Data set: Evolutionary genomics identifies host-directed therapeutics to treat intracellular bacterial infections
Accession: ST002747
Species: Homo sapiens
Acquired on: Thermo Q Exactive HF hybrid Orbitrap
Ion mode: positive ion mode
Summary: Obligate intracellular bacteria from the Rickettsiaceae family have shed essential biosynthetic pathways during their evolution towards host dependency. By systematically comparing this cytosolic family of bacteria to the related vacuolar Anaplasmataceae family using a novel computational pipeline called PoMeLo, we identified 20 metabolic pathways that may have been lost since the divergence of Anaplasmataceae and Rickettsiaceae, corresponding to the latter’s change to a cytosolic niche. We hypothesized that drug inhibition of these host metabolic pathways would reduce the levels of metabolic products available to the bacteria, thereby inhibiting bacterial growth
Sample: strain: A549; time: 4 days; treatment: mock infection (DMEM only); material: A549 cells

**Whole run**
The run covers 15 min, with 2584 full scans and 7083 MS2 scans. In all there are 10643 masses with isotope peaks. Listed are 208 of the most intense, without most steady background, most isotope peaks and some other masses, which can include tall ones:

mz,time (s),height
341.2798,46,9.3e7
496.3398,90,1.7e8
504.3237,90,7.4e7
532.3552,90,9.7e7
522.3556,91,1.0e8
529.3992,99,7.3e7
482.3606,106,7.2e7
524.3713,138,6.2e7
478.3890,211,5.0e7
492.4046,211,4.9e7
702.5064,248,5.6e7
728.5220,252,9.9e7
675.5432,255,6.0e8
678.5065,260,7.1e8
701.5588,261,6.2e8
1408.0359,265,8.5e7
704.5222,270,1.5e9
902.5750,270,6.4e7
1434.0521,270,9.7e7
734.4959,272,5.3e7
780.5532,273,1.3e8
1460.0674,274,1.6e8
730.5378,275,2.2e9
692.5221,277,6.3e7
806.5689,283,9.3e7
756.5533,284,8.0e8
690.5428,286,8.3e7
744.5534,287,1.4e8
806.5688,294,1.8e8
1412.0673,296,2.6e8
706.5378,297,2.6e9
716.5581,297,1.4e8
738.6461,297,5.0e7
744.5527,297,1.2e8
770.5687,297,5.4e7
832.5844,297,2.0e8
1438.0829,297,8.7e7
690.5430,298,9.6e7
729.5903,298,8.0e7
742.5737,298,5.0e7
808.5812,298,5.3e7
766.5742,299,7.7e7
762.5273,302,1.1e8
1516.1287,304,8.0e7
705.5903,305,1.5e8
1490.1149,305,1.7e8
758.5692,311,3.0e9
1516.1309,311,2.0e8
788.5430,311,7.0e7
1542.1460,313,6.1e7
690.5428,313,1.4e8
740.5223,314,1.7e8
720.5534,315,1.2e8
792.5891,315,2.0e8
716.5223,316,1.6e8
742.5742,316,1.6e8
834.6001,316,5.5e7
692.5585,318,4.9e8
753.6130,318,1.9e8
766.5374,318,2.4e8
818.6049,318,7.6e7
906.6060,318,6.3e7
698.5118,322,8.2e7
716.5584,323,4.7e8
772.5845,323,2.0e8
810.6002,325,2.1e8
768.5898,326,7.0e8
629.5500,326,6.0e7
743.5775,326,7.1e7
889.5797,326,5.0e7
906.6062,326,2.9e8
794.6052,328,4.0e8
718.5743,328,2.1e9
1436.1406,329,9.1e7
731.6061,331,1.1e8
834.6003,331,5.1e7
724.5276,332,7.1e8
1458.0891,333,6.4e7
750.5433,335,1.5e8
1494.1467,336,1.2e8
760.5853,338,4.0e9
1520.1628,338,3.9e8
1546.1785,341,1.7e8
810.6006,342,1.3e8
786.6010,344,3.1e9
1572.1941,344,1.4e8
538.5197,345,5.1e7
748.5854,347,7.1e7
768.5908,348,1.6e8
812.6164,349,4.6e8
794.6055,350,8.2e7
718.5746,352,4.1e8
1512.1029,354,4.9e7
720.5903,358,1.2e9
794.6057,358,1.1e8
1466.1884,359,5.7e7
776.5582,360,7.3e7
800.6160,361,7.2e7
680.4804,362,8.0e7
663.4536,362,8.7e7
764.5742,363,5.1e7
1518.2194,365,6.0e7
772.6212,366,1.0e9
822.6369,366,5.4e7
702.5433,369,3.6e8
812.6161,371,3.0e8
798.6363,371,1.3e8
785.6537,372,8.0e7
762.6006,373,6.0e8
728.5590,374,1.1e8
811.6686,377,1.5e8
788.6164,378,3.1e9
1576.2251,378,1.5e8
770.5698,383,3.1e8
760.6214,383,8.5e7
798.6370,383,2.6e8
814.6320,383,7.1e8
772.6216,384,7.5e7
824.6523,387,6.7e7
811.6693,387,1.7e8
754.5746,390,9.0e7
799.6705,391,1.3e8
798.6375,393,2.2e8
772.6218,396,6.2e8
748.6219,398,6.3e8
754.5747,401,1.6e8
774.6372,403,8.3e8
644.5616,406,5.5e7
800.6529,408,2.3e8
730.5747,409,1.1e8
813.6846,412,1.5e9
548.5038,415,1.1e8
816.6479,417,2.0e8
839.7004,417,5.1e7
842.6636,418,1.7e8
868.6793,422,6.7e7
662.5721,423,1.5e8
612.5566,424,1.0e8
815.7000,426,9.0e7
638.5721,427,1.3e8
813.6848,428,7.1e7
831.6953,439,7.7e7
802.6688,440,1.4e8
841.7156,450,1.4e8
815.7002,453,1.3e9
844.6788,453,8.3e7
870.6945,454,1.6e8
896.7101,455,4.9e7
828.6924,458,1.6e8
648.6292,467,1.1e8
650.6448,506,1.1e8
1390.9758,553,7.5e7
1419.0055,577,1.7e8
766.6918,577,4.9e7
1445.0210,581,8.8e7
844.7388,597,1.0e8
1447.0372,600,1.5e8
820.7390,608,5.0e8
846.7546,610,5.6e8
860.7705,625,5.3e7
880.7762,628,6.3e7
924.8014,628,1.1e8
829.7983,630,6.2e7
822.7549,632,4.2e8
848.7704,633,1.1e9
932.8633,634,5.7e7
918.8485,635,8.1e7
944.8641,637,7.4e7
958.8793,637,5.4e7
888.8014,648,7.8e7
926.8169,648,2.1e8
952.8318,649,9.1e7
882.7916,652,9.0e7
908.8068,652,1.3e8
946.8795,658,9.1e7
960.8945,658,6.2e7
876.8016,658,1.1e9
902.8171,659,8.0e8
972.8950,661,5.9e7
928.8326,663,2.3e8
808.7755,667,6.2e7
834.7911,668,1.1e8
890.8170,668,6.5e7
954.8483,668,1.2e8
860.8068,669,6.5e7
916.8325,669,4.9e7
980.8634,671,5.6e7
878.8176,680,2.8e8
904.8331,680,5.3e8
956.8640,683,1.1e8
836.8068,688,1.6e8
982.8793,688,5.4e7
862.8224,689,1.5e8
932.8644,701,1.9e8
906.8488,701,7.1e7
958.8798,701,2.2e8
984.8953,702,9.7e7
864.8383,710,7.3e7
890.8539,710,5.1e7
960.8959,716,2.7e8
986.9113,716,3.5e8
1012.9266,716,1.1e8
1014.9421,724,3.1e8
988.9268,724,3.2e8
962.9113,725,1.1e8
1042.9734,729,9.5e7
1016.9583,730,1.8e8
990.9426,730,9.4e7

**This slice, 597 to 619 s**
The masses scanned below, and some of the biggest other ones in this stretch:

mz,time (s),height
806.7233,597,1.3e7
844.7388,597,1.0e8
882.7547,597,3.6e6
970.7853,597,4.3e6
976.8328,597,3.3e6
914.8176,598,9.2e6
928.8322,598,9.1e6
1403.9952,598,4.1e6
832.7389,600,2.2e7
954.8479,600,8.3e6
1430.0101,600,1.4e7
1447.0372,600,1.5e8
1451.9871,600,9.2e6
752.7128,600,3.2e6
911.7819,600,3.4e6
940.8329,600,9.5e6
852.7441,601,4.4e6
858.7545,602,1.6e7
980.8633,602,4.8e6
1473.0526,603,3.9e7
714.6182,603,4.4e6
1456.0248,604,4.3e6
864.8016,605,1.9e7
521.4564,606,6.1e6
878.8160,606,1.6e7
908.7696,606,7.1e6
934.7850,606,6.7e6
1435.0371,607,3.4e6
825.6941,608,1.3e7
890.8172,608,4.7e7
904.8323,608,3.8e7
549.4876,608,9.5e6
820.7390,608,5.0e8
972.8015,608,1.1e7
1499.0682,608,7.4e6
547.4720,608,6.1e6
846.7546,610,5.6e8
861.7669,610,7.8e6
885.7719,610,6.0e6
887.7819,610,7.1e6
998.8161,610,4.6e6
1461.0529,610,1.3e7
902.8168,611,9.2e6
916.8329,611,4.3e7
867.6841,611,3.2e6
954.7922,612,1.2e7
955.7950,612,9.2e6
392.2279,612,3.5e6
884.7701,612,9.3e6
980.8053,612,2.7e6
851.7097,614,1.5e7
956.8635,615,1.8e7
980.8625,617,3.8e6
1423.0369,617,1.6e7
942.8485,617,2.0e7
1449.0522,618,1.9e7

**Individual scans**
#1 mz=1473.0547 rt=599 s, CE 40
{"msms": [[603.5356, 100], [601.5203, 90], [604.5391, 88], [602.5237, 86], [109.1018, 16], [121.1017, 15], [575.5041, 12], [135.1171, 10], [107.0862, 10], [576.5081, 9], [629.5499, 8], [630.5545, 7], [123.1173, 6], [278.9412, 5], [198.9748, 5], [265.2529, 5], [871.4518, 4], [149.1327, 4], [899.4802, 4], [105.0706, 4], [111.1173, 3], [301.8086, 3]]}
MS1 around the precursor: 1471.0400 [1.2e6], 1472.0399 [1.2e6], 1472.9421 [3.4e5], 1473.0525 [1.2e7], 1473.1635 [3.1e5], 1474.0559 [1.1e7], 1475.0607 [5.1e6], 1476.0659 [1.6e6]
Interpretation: Ion formula C81H152NO17P2+; adduct and structure open. Much of the strong signal is not assigned to this ion.

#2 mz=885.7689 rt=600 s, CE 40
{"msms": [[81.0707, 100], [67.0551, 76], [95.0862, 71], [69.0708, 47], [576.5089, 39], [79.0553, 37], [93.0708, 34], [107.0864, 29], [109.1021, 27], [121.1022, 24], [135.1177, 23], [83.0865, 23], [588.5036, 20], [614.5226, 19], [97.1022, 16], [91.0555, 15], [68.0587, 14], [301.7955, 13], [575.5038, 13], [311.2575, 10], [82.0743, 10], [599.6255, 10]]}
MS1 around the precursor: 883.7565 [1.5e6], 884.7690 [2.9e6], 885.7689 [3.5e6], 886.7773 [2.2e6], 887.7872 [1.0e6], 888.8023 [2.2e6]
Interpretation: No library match. No formula scored well. Small ions: 135.1177 C10H15+, 121.1022 C9H13+, 109.1021 C8H13+, 107.0864 C8H11+, 97.1022 C7H13+, 95.0862 C7H11+, 93.0708 C7H9+, 83.0865 C6H11+, 81.0707 C6H9+, 69.0708 C5H9+, 67.0551 C5H7+.

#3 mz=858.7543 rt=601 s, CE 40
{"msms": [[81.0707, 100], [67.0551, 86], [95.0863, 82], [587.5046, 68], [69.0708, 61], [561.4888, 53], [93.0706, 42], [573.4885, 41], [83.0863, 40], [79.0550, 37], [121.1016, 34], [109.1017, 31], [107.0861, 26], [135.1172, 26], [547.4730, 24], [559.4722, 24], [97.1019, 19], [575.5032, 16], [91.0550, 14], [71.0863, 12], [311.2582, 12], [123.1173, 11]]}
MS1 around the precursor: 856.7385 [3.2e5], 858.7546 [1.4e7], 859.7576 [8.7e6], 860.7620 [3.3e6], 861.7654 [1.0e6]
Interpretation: Level 3: TG 51:4 | C54H96O6 | [M+NH4]+.
Fragment ions:
135.1172 C10H15+
123.1173 C9H15+
121.1016 C9H13+
109.1017 C8H13+
107.0861 C8H11+
97.1019 C7H13+
95.0863 C7H11+
93.0706 C7H9+
91.0550 C7H7+
83.0863 C6H11+
81.0707 C6H9+
79.0550 C6H7+
71.0863 C5H11+
69.0708 C5H9+
67.0551 C5H7+

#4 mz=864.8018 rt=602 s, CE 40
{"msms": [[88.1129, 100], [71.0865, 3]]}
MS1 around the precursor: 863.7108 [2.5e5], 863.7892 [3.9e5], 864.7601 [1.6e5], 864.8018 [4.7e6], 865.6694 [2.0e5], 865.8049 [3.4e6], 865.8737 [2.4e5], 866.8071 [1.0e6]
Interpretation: Tentative composition C54H106NO6+.
Fragment ions:
88.1129 C5H14N+

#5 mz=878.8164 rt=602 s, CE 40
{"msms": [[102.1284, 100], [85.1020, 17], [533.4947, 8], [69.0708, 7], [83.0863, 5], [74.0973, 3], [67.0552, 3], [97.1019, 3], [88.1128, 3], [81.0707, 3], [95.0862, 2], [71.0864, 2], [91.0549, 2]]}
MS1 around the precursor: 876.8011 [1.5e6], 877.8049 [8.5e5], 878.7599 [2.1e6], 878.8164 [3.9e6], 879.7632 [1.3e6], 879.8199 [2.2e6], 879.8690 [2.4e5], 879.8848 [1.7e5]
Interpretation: Tentative composition C55H108NO6+.
Fragment ions:
533.4947 C35H65O3+
85.1020 C6H13+
83.0863 C6H11+
69.0708 C5H9+

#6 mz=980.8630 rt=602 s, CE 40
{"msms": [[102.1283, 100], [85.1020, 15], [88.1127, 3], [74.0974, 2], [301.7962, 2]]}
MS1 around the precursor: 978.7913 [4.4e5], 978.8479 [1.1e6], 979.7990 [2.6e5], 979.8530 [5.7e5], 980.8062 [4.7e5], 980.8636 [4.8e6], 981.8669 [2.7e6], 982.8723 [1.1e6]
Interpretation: Tentative composition C63H114NO6+.
Fragment ions:
85.1020 C6H13+

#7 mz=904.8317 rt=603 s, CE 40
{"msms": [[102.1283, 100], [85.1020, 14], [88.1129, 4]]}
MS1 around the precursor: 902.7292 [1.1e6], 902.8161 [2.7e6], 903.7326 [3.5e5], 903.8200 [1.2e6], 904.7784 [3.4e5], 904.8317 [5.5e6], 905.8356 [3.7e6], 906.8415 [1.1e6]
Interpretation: Tentative composition C57H110NO6+.
Fragment ions:
85.1020 C6H13+

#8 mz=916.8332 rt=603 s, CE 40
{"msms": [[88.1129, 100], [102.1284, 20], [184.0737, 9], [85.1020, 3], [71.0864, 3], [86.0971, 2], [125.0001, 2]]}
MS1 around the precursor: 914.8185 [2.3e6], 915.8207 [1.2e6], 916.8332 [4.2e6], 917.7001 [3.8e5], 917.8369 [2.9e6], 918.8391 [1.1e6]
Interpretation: Tentative composition C58H110NO6+.

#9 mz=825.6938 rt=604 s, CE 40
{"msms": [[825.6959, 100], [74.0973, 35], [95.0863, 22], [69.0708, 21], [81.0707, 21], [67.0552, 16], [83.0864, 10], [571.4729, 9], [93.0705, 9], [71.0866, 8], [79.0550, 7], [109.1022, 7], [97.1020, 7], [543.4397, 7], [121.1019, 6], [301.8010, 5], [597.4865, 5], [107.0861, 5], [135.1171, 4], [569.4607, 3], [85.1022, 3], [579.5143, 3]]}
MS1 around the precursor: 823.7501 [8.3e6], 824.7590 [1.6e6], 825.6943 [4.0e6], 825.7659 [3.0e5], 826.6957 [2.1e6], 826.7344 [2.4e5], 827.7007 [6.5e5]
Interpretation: Ion formula C51H94NaO6+; adduct and structure open.
Fragment ions:
825.6959 C51H94NaO6+ (precursor)
579.5143 C38H68NaO2+
571.4729 C35H64NaO4+
135.1171 C10H15+
121.1019 C9H13+
109.1022 C8H13+
107.0861 C8H11+
97.1020 C7H13+
95.0863 C7H11+
93.0705 C7H9+
85.1022 C6H13+
83.0864 C6H11+
81.0707 C6H9+
79.0550 C6H7+
71.0866 C5H11+
69.0708 C5H9+
67.0552 C5H7+

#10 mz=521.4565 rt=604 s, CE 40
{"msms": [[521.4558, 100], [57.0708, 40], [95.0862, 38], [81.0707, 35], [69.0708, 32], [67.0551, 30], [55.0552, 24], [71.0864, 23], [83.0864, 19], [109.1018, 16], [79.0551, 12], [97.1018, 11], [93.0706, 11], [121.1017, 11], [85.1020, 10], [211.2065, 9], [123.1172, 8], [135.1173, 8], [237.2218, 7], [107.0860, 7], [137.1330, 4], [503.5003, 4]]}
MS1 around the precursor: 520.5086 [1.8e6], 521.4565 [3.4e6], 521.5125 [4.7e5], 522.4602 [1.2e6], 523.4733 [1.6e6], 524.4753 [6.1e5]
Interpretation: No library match. No formula scored well. Small ions: 137.1330 C10H17+, 135.1173 C10H15+, 123.1172 C9H15+, 121.1017 C9H13+, 109.1018 C8H13+, 107.0860 C8H11+, 97.1018 C7H13+, 95.0862 C7H11+, 93.0706 C7H9+, 85.1020 C6H13+, 83.0864 C6H11+, 81.0707 C6H9+, 79.0551 C6H7+, 71.0864 C5H11+, 69.0708 C5H9+, 67.0551 C5H7+.

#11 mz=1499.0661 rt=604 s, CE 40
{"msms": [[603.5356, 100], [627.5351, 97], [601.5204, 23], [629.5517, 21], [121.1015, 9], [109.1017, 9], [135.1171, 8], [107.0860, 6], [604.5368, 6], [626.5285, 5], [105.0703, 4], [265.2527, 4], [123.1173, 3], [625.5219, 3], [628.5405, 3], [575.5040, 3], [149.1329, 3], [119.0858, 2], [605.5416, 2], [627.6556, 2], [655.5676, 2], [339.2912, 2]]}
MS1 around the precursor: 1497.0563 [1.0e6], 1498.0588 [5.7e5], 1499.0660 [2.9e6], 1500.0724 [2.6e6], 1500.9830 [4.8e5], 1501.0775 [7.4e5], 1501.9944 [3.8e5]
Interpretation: Ion formula C83H154NO17P2+; adduct and structure open. Much of the strong signal is not assigned to this ion.

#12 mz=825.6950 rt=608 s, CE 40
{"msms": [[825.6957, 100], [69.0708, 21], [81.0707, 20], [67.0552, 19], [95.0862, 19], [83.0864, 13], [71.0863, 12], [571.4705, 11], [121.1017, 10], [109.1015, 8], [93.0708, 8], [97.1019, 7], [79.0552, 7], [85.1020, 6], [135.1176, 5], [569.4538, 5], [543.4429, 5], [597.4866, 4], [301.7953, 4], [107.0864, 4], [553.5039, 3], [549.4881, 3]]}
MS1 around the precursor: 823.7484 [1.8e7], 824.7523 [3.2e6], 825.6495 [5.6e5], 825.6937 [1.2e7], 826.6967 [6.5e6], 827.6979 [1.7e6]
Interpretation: Ion C51H94NaO6+, likely [M+Na]+ of C51H94O6; structure open.
Fragment ions:
825.6957 C51H94NaO6+ (precursor)
549.4881 C33H66NaO4+
135.1176 C10H15+
121.1017 C9H13+
109.1015 C8H13+
107.0864 C8H11+
97.1019 C7H13+
95.0862 C7H11+
93.0708 C7H9+
85.1020 C6H13+
83.0864 C6H11+
81.0707 C6H9+
79.0552 C6H7+
71.0863 C5H11+
69.0708 C5H9+
67.0552 C5H7+

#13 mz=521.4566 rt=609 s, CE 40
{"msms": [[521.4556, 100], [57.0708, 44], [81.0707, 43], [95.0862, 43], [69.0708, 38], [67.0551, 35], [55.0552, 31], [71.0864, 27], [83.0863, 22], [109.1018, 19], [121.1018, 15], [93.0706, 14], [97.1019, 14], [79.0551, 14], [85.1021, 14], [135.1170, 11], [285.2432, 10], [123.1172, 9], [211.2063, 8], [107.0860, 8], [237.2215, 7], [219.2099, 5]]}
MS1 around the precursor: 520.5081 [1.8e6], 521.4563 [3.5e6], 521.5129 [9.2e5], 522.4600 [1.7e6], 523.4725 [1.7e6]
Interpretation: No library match. No formula scored well. Small ions: 123.1172 C9H15+, 121.1018 C9H13+, 109.1018 C8H13+, 107.0860 C8H11+, 97.1019 C7H13+, 95.0862 C7H11+, 93.0706 C7H9+, 85.1021 C6H13+, 83.0863 C6H11+, 81.0707 C6H9+, 79.0551 C6H7+, 71.0864 C5H11+, 69.0708 C5H9+, 67.0551 C5H7+.

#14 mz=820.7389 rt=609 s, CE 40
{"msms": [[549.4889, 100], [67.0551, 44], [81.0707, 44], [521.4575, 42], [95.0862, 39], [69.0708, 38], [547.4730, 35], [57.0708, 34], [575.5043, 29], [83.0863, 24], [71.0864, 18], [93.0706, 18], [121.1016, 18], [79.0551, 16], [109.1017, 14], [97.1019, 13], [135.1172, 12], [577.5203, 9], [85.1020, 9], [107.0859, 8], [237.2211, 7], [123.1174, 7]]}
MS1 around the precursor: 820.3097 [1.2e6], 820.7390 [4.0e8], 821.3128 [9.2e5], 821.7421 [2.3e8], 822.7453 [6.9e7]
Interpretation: Comes out with scan 12, and the two masses fit one molecule, C51H94O6, as [M+Na]+ there and [M+NH4]+ here. Lipid: TG 48:2 (C51H94O6, [M+NH4]+).
Fragment ions:
135.1172 C10H15+
123.1174 C9H15+
121.1016 C9H13+
109.1017 C8H13+
107.0859 C8H11+
97.1019 C7H13+
95.0862 C7H11+
93.0706 C7H9+
85.1020 C6H13+
83.0863 C6H11+
81.0707 C6H9+
79.0551 C6H7+
71.0864 C5H11+
69.0708 C5H9+
67.0551 C5H7+
57.0708 C4H9+

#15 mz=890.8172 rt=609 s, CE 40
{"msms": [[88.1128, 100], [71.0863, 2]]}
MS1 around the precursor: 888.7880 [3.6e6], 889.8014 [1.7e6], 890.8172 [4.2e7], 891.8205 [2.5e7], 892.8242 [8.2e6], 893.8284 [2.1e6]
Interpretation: Tentative composition C56H108NO6+.

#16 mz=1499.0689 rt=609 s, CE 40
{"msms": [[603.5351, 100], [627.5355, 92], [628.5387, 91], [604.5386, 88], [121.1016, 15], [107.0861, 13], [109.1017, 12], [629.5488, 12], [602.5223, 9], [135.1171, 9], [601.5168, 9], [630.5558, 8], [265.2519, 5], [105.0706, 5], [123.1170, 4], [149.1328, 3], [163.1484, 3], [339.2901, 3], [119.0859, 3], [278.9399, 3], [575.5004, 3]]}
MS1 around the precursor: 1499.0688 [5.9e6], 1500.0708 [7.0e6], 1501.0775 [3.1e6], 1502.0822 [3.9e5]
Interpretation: Ion formula C83H154NO17P2+; adduct and structure open. Much of the strong signal is not assigned to this ion.

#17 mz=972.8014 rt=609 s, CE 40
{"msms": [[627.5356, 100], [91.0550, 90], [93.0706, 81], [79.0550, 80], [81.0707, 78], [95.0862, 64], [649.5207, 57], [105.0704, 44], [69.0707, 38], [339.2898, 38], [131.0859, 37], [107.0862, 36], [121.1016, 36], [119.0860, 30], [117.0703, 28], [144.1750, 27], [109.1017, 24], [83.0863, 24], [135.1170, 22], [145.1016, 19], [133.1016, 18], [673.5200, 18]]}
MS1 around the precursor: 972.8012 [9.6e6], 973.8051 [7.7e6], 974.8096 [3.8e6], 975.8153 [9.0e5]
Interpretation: Ion formula C63H106NO6+; adduct and structure open. Likely class: Glycerolipids.
Fragment ions:
145.1016 C11H13+
135.1170 C10H15+
133.1016 C10H13+
131.0859 C10H11+
121.1016 C9H13+
119.0860 C9H11+
117.0703 C9H9+
109.1017 C8H13+
107.0862 C8H11+
105.0704 C8H9+
95.0862 C7H11+
93.0706 C7H9+
91.0550 C7H7+
83.0863 C6H11+
81.0707 C6H9+
79.0550 C6H7+
69.0707 C5H9+

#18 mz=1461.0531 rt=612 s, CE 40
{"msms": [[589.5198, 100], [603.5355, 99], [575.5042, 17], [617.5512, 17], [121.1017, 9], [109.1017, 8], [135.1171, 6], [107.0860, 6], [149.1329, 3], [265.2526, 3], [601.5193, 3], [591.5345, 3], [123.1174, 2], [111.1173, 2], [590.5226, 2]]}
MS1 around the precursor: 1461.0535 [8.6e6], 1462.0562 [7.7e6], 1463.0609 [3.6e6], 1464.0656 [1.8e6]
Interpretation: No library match. No formula scored well. Small ions: 121.1017 C9H13+, 109.1017 C8H13+, 107.0860 C8H11+.

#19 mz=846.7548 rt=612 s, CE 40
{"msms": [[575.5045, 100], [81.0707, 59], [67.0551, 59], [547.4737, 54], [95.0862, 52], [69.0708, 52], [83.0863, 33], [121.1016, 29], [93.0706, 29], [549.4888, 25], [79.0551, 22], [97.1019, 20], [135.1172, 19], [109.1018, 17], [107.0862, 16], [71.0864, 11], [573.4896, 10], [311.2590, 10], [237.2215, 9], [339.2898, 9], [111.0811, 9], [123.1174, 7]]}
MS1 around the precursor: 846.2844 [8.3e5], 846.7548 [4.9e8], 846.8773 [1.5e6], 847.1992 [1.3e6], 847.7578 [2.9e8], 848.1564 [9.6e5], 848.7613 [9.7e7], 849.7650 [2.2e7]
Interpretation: Level 3: TG 50:3 | C53H96O6 | [M+NH4]+. Only the total of carbons and double bonds is known.
Fragment ions:
573.4896 C37H65O4+
547.4737 C35H63O4+
311.2590 C19H35O3+
135.1172 C10H15+
123.1174 C9H15+
121.1016 C9H13+
111.0811 C7H11O+
109.1018 C8H13+
107.0862 C8H11+
97.1019 C7H13+
95.0862 C7H11+
93.0706 C7H9+
83.0863 C6H11+
81.0707 C6H9+
79.0551 C6H7+
71.0864 C5H11+
69.0708 C5H9+
67.0551 C5H7+

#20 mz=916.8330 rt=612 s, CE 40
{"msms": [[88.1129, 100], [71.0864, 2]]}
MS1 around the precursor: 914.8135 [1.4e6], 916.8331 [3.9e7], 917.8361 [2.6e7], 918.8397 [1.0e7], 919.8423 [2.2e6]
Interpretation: Tentative composition C58H110NO6+.

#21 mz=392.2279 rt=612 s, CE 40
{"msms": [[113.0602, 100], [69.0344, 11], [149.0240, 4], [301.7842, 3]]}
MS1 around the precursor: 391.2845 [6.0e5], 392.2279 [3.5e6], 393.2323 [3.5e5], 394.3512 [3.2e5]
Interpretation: Tentatively C=C(C)C(=O)OCCOCCOCCOCCOCCOC(=O)C(=C)C or a related isomer (C18H30O8, [M+NH4]+).
Fragment ions:
113.0602 C6H9O2+
69.0344 C4H5O+
Ranked candidates for C18H30O8 [M+NH4]+:
C=C(C)C(=O)OCCOCCOCCOCCOCCOC(=O)C(=C)C: 0.37
not listed: 0.63

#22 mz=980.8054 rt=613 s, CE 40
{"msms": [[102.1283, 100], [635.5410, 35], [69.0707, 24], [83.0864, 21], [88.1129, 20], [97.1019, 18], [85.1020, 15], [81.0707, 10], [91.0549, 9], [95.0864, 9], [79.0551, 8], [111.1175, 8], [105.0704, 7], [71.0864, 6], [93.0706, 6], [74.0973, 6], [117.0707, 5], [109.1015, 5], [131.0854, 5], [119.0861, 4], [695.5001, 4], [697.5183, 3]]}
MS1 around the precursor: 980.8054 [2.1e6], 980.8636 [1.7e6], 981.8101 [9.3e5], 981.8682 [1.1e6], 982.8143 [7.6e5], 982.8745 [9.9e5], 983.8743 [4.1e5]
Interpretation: Tentative composition C60H111KNO6+. Another ion of the same compound would help confirm this.
Fragment ions:
635.5410 C38H76KO4+
131.0854 C10H11+
117.0707 C9H9+
111.1175 C8H15+
109.1015 C8H13+
105.0704 C8H9+
102.1283 C6H16N+
97.1019 C7H13+
95.0864 C7H11+
93.0706 C7H9+
91.0549 C7H7+
88.1129 C5H14N+
85.1020 C6H13+
83.0864 C6H11+
81.0707 C6H9+
79.0551 C6H7+
74.0973 C4H12N+
71.0864 C5H11+
69.0707 C5H9+

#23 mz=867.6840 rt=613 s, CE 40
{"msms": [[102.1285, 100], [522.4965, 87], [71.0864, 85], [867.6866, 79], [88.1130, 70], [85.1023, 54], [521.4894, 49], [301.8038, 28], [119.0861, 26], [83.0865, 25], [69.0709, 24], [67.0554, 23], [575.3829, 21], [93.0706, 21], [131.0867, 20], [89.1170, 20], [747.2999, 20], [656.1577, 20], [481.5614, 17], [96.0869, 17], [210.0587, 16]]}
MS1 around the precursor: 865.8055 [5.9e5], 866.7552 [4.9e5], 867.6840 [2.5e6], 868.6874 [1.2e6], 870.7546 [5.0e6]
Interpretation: Appears at about the same time as scan 19, and together they fit one molecule, C53H96O6, as [M+NH4]+ there and [M+K]+ here. So this ion is probably C53H96KO6+.

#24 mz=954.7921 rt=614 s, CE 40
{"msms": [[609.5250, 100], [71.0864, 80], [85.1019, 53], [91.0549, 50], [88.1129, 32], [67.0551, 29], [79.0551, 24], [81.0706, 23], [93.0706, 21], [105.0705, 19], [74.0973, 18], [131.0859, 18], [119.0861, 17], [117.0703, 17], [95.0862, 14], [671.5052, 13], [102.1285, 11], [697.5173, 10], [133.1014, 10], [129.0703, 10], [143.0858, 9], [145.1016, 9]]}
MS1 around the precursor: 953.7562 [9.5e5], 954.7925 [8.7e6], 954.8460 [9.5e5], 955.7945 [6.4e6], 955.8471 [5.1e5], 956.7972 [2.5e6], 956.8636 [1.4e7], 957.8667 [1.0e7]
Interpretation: Tentative composition C63H104NO5+.
Fragment ions:
145.1016 C11H13+
143.0858 C11H11+
133.1014 C10H13+
131.0859 C10H11+
129.0703 C10H9+
119.0861 C9H11+
117.0703 C9H9+
105.0705 C8H9+
95.0862 C7H11+
93.0706 C7H9+
91.0549 C7H7+
85.1019 C6H13+
81.0706 C6H9+
79.0551 C6H7+
71.0864 C5H11+
67.0551 C5H7+

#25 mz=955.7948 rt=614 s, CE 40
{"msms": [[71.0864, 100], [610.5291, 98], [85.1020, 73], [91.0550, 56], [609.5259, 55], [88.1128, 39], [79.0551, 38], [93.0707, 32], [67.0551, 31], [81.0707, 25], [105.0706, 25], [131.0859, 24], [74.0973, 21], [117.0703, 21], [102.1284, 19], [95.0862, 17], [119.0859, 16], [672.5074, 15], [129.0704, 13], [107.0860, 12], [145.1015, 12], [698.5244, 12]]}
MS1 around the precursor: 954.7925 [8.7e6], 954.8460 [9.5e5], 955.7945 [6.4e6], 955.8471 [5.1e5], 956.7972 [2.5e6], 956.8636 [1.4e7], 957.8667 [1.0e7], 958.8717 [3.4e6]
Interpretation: Tentative composition C63H104NO5+. What was isolated is the M+1 isotope of that ion.

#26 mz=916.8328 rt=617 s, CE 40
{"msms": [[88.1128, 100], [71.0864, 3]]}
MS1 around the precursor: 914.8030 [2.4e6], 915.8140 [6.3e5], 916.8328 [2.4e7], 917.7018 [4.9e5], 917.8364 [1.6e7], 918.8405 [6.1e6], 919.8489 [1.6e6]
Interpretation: Tentative composition C58H110NO6+.

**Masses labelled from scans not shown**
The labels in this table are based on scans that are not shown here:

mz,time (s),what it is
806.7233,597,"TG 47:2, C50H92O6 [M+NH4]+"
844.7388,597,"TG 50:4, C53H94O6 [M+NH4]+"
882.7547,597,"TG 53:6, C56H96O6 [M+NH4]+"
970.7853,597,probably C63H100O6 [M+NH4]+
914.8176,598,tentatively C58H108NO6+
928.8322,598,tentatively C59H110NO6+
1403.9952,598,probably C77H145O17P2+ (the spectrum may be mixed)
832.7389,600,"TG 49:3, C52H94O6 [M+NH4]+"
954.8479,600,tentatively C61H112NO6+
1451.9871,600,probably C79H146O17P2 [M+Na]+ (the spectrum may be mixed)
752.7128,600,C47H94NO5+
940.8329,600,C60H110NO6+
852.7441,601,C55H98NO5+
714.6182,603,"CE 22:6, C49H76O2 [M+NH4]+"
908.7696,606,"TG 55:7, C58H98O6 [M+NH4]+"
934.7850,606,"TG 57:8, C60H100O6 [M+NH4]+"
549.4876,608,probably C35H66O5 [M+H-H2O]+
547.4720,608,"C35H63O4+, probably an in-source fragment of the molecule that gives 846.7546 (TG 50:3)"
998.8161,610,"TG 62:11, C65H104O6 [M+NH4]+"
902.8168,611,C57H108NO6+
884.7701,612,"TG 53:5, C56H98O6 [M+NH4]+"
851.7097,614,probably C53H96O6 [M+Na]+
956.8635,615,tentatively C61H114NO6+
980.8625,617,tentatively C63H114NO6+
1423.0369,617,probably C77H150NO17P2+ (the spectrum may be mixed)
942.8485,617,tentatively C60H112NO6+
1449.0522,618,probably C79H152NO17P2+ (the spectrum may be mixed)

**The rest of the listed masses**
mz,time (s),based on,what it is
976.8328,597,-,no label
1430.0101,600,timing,probably [M+H]+ of the molecule that gives 1451.9871 (C79H146O17P2)
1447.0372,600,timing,probably [M+NH4]+ of the molecule that gives 1451.9871 (C79H146O17P2)
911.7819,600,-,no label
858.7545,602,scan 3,"TG 51:4, C54H96O6 [M+NH4]+"
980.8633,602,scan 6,tentatively C63H114NO6+
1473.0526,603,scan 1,probably C81H152NO17P2+ (the spectrum may be mixed)
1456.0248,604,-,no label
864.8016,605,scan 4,tentatively C54H106NO6+
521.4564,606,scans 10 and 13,no label
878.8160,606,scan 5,tentatively C55H108NO6+
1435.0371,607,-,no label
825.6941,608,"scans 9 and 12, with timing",probably [M+Na]+ of the molecule that gives 820.7390 (TG 48:2)
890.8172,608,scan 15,tentatively C56H108NO6+
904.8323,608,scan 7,tentatively C57H110NO6+
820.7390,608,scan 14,"TG 48:2, C51H94O6 [M+NH4]+"
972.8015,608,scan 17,C63H106NO6+
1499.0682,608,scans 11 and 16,probably C83H154NO17P2+ (the spectrum may be mixed)
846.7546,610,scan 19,"TG 50:3, C53H96O6 [M+NH4]+"
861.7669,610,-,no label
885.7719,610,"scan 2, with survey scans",probably an isotope peak of 884.7701
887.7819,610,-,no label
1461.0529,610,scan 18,no label
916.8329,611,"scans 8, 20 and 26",tentatively C58H110NO6+
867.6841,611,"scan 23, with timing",probably [M+K]+ of the molecule that gives 846.7546 (TG 50:3)
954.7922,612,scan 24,tentatively C63H104NO5+
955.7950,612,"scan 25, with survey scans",probably an isotope peak of 954.7922
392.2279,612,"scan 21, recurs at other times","tentatively C=C(C)C(=O)OCCOCCOCCOCCOCCOC(=O)C(=C)C or an isomer, C18H30O8 [M+NH4]+, usually a lab contaminant (perhaps background, or a peak's tail)"
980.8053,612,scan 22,tentatively C60H111KNO6+

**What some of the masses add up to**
- At 600 s, 3 masses probably come from one molecule, C79H146O17P2: 1451.9871 [M+Na]+, 1430.0101 [M+H]+ and 1447.0372 [M+NH4]+.
- At 608 s, 2 masses probably come from one molecule, TG 48:2 (C51H94O6): 820.7390 [M+NH4]+ and 825.6941 [M+Na]+.
- At 610 s, 3 masses probably come from one molecule, TG 50:3 (C53H96O6): 846.7546 [M+NH4]+, 867.6841 [M+K]+ and 547.4720 fragment.